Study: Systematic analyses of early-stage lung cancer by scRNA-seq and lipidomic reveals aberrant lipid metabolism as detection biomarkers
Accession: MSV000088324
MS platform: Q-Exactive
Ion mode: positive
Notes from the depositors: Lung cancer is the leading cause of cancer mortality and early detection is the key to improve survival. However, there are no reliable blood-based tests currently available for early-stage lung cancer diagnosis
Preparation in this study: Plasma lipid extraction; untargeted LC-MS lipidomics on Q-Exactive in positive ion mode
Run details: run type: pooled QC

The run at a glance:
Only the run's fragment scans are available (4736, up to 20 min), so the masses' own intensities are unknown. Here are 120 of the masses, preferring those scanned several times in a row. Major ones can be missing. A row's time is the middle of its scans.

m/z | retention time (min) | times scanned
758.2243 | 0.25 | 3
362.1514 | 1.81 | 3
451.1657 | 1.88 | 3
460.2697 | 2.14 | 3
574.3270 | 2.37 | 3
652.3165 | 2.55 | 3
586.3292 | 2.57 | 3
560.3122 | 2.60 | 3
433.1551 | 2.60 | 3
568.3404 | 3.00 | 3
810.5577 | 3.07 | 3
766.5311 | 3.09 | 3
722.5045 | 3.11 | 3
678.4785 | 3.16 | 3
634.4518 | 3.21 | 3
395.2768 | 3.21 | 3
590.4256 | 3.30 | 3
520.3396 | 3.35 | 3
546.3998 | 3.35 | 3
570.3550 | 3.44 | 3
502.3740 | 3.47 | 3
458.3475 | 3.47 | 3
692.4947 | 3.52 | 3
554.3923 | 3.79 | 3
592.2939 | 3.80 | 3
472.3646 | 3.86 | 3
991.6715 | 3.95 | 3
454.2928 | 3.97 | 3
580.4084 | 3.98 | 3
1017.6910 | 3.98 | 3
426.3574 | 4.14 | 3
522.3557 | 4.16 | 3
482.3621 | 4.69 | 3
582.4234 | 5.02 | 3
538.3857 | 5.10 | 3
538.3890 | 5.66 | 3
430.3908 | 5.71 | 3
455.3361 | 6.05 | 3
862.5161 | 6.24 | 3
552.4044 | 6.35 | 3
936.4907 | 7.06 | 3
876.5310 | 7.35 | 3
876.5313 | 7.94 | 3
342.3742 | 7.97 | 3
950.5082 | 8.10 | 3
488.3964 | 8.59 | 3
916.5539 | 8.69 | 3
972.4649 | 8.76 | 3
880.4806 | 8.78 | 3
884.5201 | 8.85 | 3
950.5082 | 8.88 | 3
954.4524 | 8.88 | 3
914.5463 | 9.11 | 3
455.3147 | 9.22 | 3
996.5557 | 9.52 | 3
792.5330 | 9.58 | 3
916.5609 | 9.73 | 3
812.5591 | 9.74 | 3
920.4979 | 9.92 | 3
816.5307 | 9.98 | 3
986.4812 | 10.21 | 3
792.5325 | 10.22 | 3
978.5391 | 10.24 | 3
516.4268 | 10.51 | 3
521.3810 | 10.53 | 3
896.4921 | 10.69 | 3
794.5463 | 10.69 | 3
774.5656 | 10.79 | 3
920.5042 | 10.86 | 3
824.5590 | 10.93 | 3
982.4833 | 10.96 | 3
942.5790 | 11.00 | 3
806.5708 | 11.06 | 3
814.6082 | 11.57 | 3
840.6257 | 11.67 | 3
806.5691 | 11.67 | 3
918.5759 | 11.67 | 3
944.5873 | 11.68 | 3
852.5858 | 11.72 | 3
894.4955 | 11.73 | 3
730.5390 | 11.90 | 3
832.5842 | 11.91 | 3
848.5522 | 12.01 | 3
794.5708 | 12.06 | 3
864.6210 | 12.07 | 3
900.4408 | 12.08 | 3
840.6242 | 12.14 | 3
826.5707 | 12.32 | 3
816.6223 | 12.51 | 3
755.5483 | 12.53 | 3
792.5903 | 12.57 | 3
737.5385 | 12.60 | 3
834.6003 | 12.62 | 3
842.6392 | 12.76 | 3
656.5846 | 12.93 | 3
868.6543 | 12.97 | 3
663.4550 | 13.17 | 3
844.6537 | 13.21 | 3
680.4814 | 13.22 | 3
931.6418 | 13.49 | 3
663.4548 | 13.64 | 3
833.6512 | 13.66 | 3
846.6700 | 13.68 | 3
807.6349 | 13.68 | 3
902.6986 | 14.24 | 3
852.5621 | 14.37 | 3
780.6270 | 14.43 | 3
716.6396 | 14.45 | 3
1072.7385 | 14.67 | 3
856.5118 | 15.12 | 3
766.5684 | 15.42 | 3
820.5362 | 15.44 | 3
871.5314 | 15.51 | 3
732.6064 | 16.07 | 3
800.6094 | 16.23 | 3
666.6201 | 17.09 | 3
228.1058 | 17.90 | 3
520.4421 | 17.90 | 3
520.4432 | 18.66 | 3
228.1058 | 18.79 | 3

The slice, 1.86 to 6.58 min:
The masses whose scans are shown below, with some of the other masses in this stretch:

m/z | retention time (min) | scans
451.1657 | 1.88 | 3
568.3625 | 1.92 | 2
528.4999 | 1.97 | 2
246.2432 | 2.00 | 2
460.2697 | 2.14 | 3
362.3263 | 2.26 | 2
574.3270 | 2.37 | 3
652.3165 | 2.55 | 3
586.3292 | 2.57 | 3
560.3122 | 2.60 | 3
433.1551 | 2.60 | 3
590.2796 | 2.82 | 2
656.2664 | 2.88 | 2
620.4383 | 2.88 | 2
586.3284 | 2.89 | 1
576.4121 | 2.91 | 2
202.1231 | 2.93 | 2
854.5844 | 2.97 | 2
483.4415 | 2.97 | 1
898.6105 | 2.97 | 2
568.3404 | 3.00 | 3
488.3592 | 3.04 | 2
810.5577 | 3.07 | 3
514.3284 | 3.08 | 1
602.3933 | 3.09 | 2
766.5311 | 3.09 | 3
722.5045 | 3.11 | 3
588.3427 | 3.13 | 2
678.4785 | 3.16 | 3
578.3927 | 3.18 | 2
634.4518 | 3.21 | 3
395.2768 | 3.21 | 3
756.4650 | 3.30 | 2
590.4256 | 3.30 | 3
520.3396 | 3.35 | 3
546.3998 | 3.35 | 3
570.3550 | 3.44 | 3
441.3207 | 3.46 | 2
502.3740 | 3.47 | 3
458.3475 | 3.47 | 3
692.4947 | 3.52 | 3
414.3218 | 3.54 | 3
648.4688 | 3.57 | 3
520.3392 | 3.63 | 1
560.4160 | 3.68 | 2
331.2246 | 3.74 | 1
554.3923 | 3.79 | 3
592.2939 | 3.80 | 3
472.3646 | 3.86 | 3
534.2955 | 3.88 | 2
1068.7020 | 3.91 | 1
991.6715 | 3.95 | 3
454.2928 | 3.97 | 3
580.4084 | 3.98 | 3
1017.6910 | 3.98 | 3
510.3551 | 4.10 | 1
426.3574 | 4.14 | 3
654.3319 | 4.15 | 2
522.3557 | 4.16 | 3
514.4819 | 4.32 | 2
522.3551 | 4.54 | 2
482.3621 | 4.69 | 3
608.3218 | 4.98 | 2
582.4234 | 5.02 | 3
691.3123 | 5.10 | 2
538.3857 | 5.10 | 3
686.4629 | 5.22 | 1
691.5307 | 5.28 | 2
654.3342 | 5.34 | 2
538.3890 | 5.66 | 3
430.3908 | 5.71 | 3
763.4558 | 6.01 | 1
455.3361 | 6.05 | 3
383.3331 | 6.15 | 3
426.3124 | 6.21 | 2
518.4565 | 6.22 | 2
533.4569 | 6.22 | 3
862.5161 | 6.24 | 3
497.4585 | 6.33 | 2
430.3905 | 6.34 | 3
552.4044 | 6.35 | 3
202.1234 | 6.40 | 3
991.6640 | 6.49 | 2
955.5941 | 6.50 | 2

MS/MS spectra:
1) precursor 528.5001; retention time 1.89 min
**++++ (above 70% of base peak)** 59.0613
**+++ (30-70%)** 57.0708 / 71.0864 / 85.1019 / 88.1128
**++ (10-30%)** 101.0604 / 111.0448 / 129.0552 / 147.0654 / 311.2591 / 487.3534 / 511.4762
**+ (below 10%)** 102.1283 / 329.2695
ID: Ion formula C32H66NO4+; adduct and structure open. Estimated probability 0.95. Likely class: Fatty Acyls.
Peaks:
  57.0708 C4H9+
  71.0864 C5H11+
  85.1019 C6H13+
  101.0604 C5H9O2+
  111.0448 C6H7O2+
  129.0552 C6H9O3+
  147.0654 C6H11O4+
  329.2695 C19H37O4+
  511.4762 C32H63O4+ (loss of NH3)

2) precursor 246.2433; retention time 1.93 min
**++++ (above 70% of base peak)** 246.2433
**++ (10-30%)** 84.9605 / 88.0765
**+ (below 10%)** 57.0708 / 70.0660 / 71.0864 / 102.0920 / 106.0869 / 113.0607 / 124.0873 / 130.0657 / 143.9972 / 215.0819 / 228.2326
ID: Ion formula C14H32NO2+; adduct and structure open. Estimated probability 0.92.
Peaks:
  57.0708 C4H9+
  71.0864 C5H11+
  228.2326 C14H30NO+ (loss of H2O)
  246.2433 C14H32NO2+ (precursor)

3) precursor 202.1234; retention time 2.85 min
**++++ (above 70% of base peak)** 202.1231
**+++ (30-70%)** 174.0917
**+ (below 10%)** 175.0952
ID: Tentatively 6-ethoxy-2,4-dimethylquinoline, CCOc1ccc2nc(C)cc(C)c2c1 (C13H15NO, [M+H]+). Estimated probability 0.67. Likely class: Quinolines and derivatives.
Peaks:
  174.0917 C11H12NO+ (loss of C2H4)
  202.1231 C13H16NO+ (precursor)
Candidates for C13H15NO [M+H]+, with the chance of each:
  6-ethoxy-2,4-dimethylquinoline, CCOc1ccc2nc(C)cc(C)c2c1 0.67
  other 0.33

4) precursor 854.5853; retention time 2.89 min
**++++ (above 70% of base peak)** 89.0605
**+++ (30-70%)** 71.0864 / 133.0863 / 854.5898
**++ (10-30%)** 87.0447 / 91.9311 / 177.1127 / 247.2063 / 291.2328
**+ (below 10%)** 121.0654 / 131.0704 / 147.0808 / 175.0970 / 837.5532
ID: Tentatively CCCCCCCCCc1ccc(OCCOCCOCCOCCOCCOCCOCCOCCOCCOCCOCCOCCOCCOCCO)cc1 or a related isomer (C43H80O15, [M+NH4]+). Estimated probability 0.52.
Peaks:
  71.0864 C5H11+
  87.0447 C4H7O2+
  89.0605 C4H9O2+
  121.0654 C8H9O+
  131.0704 C6H11O3+
  133.0863 C6H13O3+
  147.0808 C10H11O+
  175.0970 C8H15O4+
  177.1127 C8H17O4+
  247.2063 C17H27O+
  291.2328 C19H31O2+
  854.5898 C43H84NO15+ (precursor)
Candidates for C43H80O15 [M+NH4]+, with the chance of each:
  CCCCCCCCCc1ccc(OCCOCCOCCOCCOCCOCCOCCOCCOCCOCCOCCOCCOCCOCCO)cc1 0.33
  CCC(C)CCC(CC)c1ccc(OCCOCCOCCOCCOCCOCCOCCOCCOCCOCCOCCOCCOCCOCCO)cc1 0.06
  CCCCCCC(C)(C)c1ccc(OCCOCCOCCOCCOCCOCCOCCOCCOCCOCCOCCOCCOCCOCCO)cc1 0.04
  other 0.57

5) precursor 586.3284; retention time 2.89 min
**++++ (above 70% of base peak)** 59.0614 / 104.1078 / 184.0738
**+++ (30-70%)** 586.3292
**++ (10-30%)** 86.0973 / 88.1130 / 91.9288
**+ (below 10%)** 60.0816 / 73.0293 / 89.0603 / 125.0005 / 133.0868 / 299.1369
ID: Small ions: 104.1078 C5H14NO+, 88.1130 C5H14N+, 86.0973 C5H12N+, 59.0614 C2H7N2+. Often a marker: 104.1078 (choline); isomers are possible.

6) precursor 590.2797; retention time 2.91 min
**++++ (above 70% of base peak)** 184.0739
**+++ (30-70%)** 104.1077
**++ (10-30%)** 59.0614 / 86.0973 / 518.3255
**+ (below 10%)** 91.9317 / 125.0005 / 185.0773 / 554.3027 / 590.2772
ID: Small ions: 104.1077 C5H14NO+, 86.0973 C5H12N+, 59.0614 C2H7N2+. Often a marker: 104.1077 (choline); isomers are possible.

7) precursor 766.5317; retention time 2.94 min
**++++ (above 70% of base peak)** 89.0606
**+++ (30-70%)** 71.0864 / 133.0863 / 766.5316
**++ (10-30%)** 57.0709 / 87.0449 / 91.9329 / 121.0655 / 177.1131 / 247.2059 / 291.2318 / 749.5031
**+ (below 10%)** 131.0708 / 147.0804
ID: Tentatively CCCCCCCCCc1ccc(OCCOCCOCCOCCOCCOCCOCCOCCOCCOCCOCCOCCO)cc1 or a related isomer (C39H72O13, [M+NH4]+). Estimated probability 0.53. Likely class: Phenol ethers.
Peaks:
  57.0709 C4H9+
  71.0864 C5H11+
  87.0449 C4H7O2+
  89.0606 C4H9O2+
  121.0655 C8H9O+
  131.0708 C6H11O3+
  133.0863 C6H13O3+
  147.0804 C10H11O+
  177.1131 C8H17O4+
  247.2059 C17H27O+
  291.2318 C19H31O2+
  766.5316 C39H76NO13+ (precursor)
Candidates for C39H72O13 [M+NH4]+, with the chance of each:
  CCCCCCCCCc1ccc(OCCOCCOCCOCCOCCOCCOCCOCCOCCOCCOCCOCCO)cc1 0.34
  CCCCCCC(C)(C)c1ccc(OCCOCCOCCOCCOCCOCCOCCOCCOCCOCCOCCOCCO)cc1 0.10
  CCC(C)CCC(CC)c1ccc(OCCOCCOCCOCCOCCOCCOCCOCCOCCOCCOCCOCCO)cc1 0.06
  CCCCC(CCCC)c1ccc(OCCOCCOCCOCCOCCOCCOCCOCCOCCOCCOCCOCCO)cc1 0.03
  other 0.47

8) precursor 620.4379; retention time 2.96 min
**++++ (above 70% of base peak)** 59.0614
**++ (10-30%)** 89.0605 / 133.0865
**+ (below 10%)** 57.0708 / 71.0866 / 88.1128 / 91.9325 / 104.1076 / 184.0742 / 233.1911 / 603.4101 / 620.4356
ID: Ion formula C32H62NO10+; adduct and structure open. Some main peaks are unassigned, so the spectrum may be mixed.

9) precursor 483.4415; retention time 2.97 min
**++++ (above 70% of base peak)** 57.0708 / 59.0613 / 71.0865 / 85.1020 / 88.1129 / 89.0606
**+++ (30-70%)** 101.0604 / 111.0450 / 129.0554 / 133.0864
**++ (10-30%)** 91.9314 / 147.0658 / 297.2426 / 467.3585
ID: Ion C30H59O4+, likely [M+H]+ of C30H58O4; structure open. Estimated probability 0.91. Likely class: Fatty Acyls. A better scan would help confirm this.
Peaks:
  57.0708 C4H9+
  71.0865 C5H11+
  85.1020 C6H13+
  101.0604 C5H9O2+
  111.0450 C6H7O2+
  129.0554 C6H9O3+
  147.0658 C6H11O4+
  297.2426 C18H33O3+
Candidates for C30H58O4 [M+H]+, with the chance of each:
  bis(10-methylundecyl) hexanedioate, CC(C)CCCCCCCCCOC(=O)CCCCC(=O)OCCCCCCCCCC(C)C 0.21
  didodecyl hexanedioate, CCCCCCCCCCCCOC(=O)CCCCC(=O)OCCCCCCCCCCCC 0.08
  bis(2-ethyldecyl) hexanedioate, CCCCCCCCC(CC)COC(=O)CCCCC(=O)OCC(CC)CCCCCCCC 0.04
  bis(2-butyloctyl) hexanedioate, CCCCCCC(CCCC)COC(=O)CCCCC(=O)OCC(CCCC)CCCCCC 0.04
  other 0.63

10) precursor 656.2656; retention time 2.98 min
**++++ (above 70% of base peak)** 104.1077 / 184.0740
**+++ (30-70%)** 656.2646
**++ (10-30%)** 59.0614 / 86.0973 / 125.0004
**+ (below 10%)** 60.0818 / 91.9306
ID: Small ions: 104.1077 C5H14NO+, 86.0973 C5H12N+, 60.0818 C3H10N+, 59.0614 C2H7N2+. Often a marker: 104.1077 (choline); isomers are possible.

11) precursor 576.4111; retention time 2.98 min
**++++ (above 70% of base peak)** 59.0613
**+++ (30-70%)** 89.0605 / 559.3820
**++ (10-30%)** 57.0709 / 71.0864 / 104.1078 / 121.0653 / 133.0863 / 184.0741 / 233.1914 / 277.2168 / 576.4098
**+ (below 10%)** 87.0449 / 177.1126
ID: Ion formula C30H58NO9+; adduct and structure open. Estimated probability 1.00.
Peaks:
  57.0709 C4H9+
  71.0864 C5H11+
  87.0449 C4H7O2+
  89.0605 C4H9O2+
  121.0653 C8H9O+
  133.0863 C6H13O3+
  177.1126 C8H17O4+
  233.1914 C16H25O+
  277.2168 C18H29O2+
  576.4098 C30H58NO9+ (precursor)

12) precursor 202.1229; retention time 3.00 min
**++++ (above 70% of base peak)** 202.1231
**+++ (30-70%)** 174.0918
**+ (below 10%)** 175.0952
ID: Tentatively 6-ethoxy-2,4-dimethylquinoline, CCOc1ccc2nc(C)cc(C)c2c1 (C13H15NO, [M+H]+). Estimated probability 0.67.
Peaks:
  174.0918 C11H12NO+ (loss of C2H4)
  202.1231 C13H16NO+ (precursor)
Candidates for C13H15NO [M+H]+, with the chance of each:
  6-ethoxy-2,4-dimethylquinoline, CCOc1ccc2nc(C)cc(C)c2c1 0.67
  other 0.33

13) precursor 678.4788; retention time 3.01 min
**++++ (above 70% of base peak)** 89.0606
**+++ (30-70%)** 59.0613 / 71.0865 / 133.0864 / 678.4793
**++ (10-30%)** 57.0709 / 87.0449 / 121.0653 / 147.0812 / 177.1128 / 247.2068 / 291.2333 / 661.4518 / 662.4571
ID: Ion C35H68NO11+, likely [M+NH4]+ of C35H64O11; structure open. Estimated probability 0.95. Likely class: Phenol ethers.
Peaks:
  57.0709 C4H9+
  71.0865 C5H11+
  87.0449 C4H7O2+
  89.0606 C4H9O2+
  121.0653 C8H9O+
  133.0864 C6H13O3+
  147.0812 C10H11O+
  177.1128 C8H17O4+
  247.2068 C17H27O+
  291.2333 C19H31O2+
  661.4518 C35H65O11+ (loss of NH3)
  678.4793 C35H68NO11+ (precursor)
Candidates for C35H64O11 [M+NH4]+, with the chance of each:
  CCCCCCCCCc1ccc(OCCOCCOCCOCCOCCOCCOCCOCCOCCOCCO)cc1 0.29
  CCCCCCC(C)(C)c1ccc(OCCOCCOCCOCCOCCOCCOCCOCCOCCOCCO)cc1 0.14
  CC(C)C(C)CC(C)(C)c1ccc(OCCOCCOCCOCCOCCOCCOCCOCCOCCOCCO)cc1 0.06
  CC(C)CCCCCCc1ccc(OCCOCCOCCOCCOCCOCCOCCOCCOCCOCCO)cc1 0.03
  other 0.48

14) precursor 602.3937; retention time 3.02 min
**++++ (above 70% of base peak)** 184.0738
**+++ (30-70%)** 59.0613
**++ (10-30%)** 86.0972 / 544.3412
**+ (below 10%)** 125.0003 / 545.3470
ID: Small ions: 86.0972 C5H12N+, 59.0613 C2H7N2+.

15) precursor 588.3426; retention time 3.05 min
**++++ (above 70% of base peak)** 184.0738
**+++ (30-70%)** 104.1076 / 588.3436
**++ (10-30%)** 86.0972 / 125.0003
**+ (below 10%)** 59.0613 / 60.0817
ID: Small ions: 104.1076 C5H14NO+, 86.0972 C5H12N+, 60.0817 C3H10N+. Often a marker: 104.1076 (choline); isomers are possible.

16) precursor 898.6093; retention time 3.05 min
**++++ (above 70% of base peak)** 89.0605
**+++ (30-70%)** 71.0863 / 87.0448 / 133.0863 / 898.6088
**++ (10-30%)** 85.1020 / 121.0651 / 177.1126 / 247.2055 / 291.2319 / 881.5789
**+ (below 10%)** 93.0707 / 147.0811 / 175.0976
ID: Tentatively CCCCCCCCCc1ccc(OCCOCCOCCOCCOCCOCCOCCOCCOCCOCCOCCOCCOCCOCCOCCO)cc1 or a related isomer (C45H84O16, [M+NH4]+). Estimated probability 0.52.
Peaks:
  71.0863 C5H11+
  85.1020 C6H13+
  87.0448 C4H7O2+
  89.0605 C4H9O2+
  93.0707 C7H9+
  121.0651 C8H9O+
  133.0863 C6H13O3+
  147.0811 C10H11O+
  175.0976 C8H15O4+
  177.1126 C8H17O4+
  247.2055 C17H27O+
  291.2319 C19H31O2+
  898.6088 C45H88NO16+ (precursor)
Candidates for C45H84O16 [M+NH4]+, with the chance of each:
  CCCCCCCCCc1ccc(OCCOCCOCCOCCOCCOCCOCCOCCOCCOCCOCCOCCOCCOCCOCCO)cc1 0.39
  CCC(C)CCC(CC)c1ccc(OCCOCCOCCOCCOCCOCCOCCOCCOCCOCCOCCOCCOCCOCCOCCO)cc1 0.04
  other 0.57

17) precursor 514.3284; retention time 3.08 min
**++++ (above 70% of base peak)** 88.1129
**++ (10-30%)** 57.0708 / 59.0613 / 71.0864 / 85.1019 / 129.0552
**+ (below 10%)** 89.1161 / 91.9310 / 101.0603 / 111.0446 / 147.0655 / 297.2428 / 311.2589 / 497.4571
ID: Small ions: 88.1129 C5H14N+, 85.1019 C6H13+, 71.0864 C5H11+, 59.0613 C2H7N2+, 57.0708 C4H9+.

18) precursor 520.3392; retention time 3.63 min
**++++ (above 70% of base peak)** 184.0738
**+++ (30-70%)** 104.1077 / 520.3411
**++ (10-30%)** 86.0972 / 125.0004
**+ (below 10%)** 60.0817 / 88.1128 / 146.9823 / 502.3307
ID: Ion C26H51NO7P+, likely [M+H]+ of C26H50NO7P; structure open. Estimated probability 0.97. Likely class: Glycerophospholipids.
Peaks:
  60.0817 C3H10N+
  86.0972 C5H12N+
  88.1128 C5H14N+
  104.1077 C5H14NO+
  125.0004 C2H6O4P+
  502.3307 C26H49NO6P+ (loss of H2O)
  520.3411 C26H51NO7P+ (precursor)

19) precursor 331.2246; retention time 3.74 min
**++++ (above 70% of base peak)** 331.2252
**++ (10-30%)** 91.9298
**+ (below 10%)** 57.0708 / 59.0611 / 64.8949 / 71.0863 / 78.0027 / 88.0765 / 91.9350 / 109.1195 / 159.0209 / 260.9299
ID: Small ions: 88.0765 C4H10NO+, 71.0863 C5H11+, 59.0611 C2H7N2+, 57.0708 C4H9+.

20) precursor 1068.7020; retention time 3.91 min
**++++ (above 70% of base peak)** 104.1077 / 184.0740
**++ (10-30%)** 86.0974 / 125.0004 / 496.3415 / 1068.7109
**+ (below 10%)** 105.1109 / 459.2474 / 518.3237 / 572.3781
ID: Small ions: 104.1077 C5H14NO+, 86.0974 C5H12N+. Often a marker: 104.1077 (choline); isomers are possible.

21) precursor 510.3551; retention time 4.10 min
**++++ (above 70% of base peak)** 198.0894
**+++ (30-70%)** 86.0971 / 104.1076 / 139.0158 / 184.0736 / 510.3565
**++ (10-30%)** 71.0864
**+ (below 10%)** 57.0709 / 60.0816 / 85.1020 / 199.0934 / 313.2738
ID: [M+H]+ of LPC 17:0, C25H52NO7P (rule-based lipid annotation). The spectrum gives chain length, not branching or attachment site.
Peaks:
  57.0709 C4H9+
  60.0816 C3H10N+
  71.0864 C5H11+
  85.1020 C6H13+
  86.0971 C5H12N+
  104.1076 C5H14NO+
  139.0158 C3H8O4P+
  198.0894 C6H17NO4P+
  313.2738 C19H37O3+
  510.3565 C25H53NO7P+ (precursor)

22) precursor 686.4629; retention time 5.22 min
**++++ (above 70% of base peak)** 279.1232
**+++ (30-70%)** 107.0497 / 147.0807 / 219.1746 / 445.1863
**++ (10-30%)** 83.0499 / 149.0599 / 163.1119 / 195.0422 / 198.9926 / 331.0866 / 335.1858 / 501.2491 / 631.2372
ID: Ion C40H64NO8+, likely [M+NH4]+ of C40H60O8; structure open. Estimated probability 0.91. Likely class: Benzene and substituted derivatives.
Peaks:
  83.0499 C5H7O+
  107.0497 C7H7O+
  147.0807 C10H11O+
  149.0599 C9H9O2+
  163.1119 C11H15O+
  219.1746 C15H23O+
  279.1232 C15H19O5+
  335.1858 C19H27O5+
  445.1863 C24H29O8+
  501.2491 C28H37O8+
Candidates for C40H60O8 [M+NH4]+, with the chance of each:
  CC(C)(C)c1cc(CCC(=O)OCC2(COC(=O)CCc3cc(C(C)(C)C)c(O)c(C(C)(C)C)c3)COCOC2)cc(C(C)(C)C)c1O (in silico) 0.18
  CC(COC=O)(COC(=O)CCc1cc(C(C)(C)C)c(O)c(C(C)(C)C)c1)COC(=O)CCc1cc(C(C)(C)C)c(O)c(C(C)(C)C)c1 0.05
  other 0.77

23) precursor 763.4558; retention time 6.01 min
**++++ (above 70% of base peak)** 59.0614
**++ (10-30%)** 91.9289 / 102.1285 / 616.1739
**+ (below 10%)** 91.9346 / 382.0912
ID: Small ions: 102.1285 C6H16N+, 59.0614 C2H7N2+.

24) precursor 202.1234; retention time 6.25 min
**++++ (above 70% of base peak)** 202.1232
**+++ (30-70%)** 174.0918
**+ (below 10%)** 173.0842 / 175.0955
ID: Tentatively 6-ethoxy-2,4-dimethylquinoline, CCOc1ccc2nc(C)cc(C)c2c1 (C13H15NO, [M+H]+). Estimated probability 0.66.
Peaks:
  174.0918 C11H12NO+ (loss of C2H4)
  202.1232 C13H16NO+ (precursor)
Candidates for C13H15NO [M+H]+, with the chance of each:
  6-ethoxy-2,4-dimethylquinoline, CCOc1ccc2nc(C)cc(C)c2c1 0.66
  other 0.34

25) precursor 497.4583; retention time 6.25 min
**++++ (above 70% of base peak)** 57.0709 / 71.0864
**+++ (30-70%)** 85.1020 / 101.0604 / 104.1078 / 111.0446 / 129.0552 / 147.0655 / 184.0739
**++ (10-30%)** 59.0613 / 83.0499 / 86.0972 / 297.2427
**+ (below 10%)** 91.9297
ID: Small ions: 104.1078 C5H14NO+, 86.0972 C5H12N+, 85.1020 C6H13+, 71.0864 C5H11+, 59.0613 C2H7N2+, 57.0709 C4H9+. Often a marker: 104.1078 (choline); isomers are possible.

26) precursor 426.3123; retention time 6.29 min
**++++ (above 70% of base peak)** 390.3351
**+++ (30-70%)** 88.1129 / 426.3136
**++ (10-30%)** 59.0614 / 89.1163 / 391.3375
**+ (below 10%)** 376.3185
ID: Small ions: 88.1129 C5H14N+, 59.0614 C2H7N2+.

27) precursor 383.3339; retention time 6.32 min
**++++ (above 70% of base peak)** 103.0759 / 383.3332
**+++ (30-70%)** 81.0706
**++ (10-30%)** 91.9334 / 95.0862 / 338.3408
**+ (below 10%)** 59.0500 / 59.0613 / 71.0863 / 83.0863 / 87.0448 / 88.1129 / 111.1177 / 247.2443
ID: Tentative composition C27H43O+. A better scan would help confirm this.

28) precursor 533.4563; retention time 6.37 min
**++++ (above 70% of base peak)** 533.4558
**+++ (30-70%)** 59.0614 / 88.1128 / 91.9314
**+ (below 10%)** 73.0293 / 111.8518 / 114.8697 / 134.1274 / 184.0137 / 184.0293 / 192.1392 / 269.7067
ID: Ion formula C32H62NaO4+; adduct and structure open. Another ion of the same compound would help confirm this. Some main peaks are unassigned, so the spectrum may be mixed.

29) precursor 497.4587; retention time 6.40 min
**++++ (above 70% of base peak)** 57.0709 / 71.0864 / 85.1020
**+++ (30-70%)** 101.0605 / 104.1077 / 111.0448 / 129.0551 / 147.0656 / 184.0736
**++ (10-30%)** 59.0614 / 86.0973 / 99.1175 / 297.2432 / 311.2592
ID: Small ions: 104.1077 C5H14NO+, 99.1175 C7H15+, 86.0973 C5H12N+, 85.1020 C6H13+, 71.0864 C5H11+, 59.0614 C2H7N2+, 57.0709 C4H9+. Often a marker: 104.1077 (choline); isomers are possible.

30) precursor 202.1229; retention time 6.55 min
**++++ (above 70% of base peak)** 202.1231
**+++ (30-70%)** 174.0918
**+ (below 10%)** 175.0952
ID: Tentatively 6-ethoxy-2,4-dimethylquinoline, CCOc1ccc2nc(C)cc(C)c2c1 (C13H15NO, [M+H]+). Estimated probability 0.66.
Peaks:
  174.0918 C11H12NO+ (loss of C2H4)
  202.1231 C13H16NO+ (precursor)
Candidates for C13H15NO [M+H]+, with the chance of each:
  6-ethoxy-2,4-dimethylquinoline, CCOc1ccc2nc(C)cc(C)c2c1 0.66
  other 0.34

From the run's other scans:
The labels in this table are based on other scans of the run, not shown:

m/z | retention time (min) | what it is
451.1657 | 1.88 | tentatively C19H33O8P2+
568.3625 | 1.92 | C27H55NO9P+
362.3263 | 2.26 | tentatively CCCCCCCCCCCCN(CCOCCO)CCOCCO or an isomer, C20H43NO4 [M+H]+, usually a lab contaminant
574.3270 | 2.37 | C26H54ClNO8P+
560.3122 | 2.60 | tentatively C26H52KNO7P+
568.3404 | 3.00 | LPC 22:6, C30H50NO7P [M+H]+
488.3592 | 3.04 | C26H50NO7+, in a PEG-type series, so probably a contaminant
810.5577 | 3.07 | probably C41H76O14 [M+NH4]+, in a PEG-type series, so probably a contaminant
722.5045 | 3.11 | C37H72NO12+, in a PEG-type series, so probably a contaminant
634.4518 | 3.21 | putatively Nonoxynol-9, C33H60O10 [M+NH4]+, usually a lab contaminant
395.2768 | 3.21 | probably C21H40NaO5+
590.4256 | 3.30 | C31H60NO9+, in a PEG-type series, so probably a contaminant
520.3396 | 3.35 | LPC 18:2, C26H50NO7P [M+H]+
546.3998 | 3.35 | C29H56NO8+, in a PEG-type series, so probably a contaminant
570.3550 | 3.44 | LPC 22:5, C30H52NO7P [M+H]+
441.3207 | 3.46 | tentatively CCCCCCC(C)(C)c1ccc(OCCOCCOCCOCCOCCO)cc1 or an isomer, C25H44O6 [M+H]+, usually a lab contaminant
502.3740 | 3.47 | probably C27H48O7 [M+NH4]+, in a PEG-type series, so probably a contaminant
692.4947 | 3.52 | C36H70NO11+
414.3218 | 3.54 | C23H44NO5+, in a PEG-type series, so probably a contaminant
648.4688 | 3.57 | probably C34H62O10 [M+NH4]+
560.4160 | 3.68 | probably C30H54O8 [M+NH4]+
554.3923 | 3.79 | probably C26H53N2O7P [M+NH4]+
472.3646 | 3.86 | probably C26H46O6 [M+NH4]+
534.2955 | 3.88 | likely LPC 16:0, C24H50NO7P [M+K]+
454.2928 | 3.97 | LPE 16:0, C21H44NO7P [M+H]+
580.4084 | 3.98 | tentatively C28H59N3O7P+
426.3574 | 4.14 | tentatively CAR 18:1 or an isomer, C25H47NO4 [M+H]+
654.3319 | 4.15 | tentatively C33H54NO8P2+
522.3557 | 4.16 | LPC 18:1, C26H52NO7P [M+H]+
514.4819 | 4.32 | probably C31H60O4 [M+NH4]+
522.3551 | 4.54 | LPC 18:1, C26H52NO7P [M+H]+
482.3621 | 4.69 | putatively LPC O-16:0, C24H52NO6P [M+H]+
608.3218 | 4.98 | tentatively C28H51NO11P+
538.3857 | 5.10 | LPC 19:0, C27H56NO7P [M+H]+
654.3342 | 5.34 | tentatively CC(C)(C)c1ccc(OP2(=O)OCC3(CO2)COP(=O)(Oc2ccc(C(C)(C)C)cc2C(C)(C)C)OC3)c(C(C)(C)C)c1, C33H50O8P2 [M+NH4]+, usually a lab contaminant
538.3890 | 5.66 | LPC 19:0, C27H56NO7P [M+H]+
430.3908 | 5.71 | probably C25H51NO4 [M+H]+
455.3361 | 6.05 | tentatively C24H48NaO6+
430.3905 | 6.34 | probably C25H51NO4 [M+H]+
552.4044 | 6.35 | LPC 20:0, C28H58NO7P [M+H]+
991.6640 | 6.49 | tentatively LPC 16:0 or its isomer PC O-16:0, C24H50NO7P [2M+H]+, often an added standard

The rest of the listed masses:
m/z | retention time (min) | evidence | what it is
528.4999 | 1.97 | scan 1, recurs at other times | C32H66NO4+ (perhaps background, or a peak's tail)
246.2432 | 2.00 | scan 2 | C14H32NO2+
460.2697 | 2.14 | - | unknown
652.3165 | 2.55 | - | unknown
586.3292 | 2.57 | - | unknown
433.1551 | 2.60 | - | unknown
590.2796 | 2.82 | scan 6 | unknown
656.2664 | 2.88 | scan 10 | unknown
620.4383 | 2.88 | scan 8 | probably C32H62NO10+ (the spectrum may be mixed), in a PEG-type series, so probably a contaminant
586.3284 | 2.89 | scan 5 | unknown
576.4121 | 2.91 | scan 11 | C30H58NO9+, in a PEG-type series, so probably a contaminant
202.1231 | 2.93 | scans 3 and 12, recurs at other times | tentatively 6-ethoxy-2,4-dimethylquinoline, C13H15NO [M+H]+ (perhaps background, or a peak's tail)
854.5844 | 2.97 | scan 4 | tentatively CCCCCCCCCc1ccc(OCCOCCOCCOCCOCCOCCOCCOCCOCCOCCOCCOCCOCCOCCO)cc1 or an isomer, C43H80O15 [M+NH4]+, usually a lab contaminant
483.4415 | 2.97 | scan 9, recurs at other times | probably C30H58O4 [M+H]+ (perhaps background, or a peak's tail)
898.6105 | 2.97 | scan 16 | tentatively CCCCCCCCCc1ccc(OCCOCCOCCOCCOCCOCCOCCOCCOCCOCCOCCOCCOCCOCCOCCO)cc1 or an isomer, C45H84O16 [M+NH4]+, usually a lab contaminant
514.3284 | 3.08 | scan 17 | unknown
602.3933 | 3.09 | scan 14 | unknown
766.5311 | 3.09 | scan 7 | tentatively CCCCCCCCCc1ccc(OCCOCCOCCOCCOCCOCCOCCOCCOCCOCCOCCOCCO)cc1 or an isomer, C39H72O13 [M+NH4]+, usually a lab contaminant
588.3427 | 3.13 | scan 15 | unknown
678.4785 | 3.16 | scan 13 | probably C35H64O11 [M+NH4]+, in a PEG-type series, so probably a contaminant
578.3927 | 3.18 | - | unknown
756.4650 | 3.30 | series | likely an ethoxylated polymer, one of a series 44.026 Da apart in neutral mass
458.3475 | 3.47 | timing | probably [M+NH4]+ of the molecule that gives 441.3207 (tentatively CCCCCCC(C)(C)c1ccc(OCCOCCOCCOCCOCCO)cc1 or an isomer), usually a lab contaminant
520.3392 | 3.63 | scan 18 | probably C26H50NO7P [M+H]+
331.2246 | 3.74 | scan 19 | unknown
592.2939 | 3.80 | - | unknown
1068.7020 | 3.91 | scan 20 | unknown
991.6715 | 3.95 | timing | probably [2M+H]+ of the molecule that gives 534.2955 (likely LPC 16:0)
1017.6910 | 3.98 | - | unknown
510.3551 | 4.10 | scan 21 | LPC 17:0, C25H52NO7P [M+H]+
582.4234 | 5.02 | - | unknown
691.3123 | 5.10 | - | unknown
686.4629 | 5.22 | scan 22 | probably C40H60O8 [M+NH4]+
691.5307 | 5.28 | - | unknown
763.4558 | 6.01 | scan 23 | unknown
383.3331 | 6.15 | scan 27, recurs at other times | tentatively C27H43O+ (perhaps background, or a peak's tail)
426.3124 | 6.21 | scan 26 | unknown
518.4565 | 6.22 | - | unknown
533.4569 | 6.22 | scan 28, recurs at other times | probably C32H62NaO4+ (the spectrum may be mixed) (perhaps background, or a peak's tail)
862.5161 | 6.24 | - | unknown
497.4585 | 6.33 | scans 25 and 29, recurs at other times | unknown (perhaps background, or a peak's tail)
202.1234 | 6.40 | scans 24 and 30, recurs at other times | tentatively 6-ethoxy-2,4-dimethylquinoline, C13H15NO [M+H]+ (perhaps background, or a peak's tail)
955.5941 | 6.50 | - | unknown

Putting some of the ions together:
- At 3.46 min, 2 masses probably come from one molecule, tentatively CCCCCCC(C)(C)c1ccc(OCCOCCOCCOCCOCCO)cc1 or an isomer (C25H44O6), usually a lab contaminant: 441.3207 [M+H]+ and 458.3475 [M+NH4]+.
- At 3.88 min, 2 masses probably come from one molecule, likely LPC 16:0 (C24H50NO7P): 534.2955 [M+K]+ and 991.6715 [2M+H]+.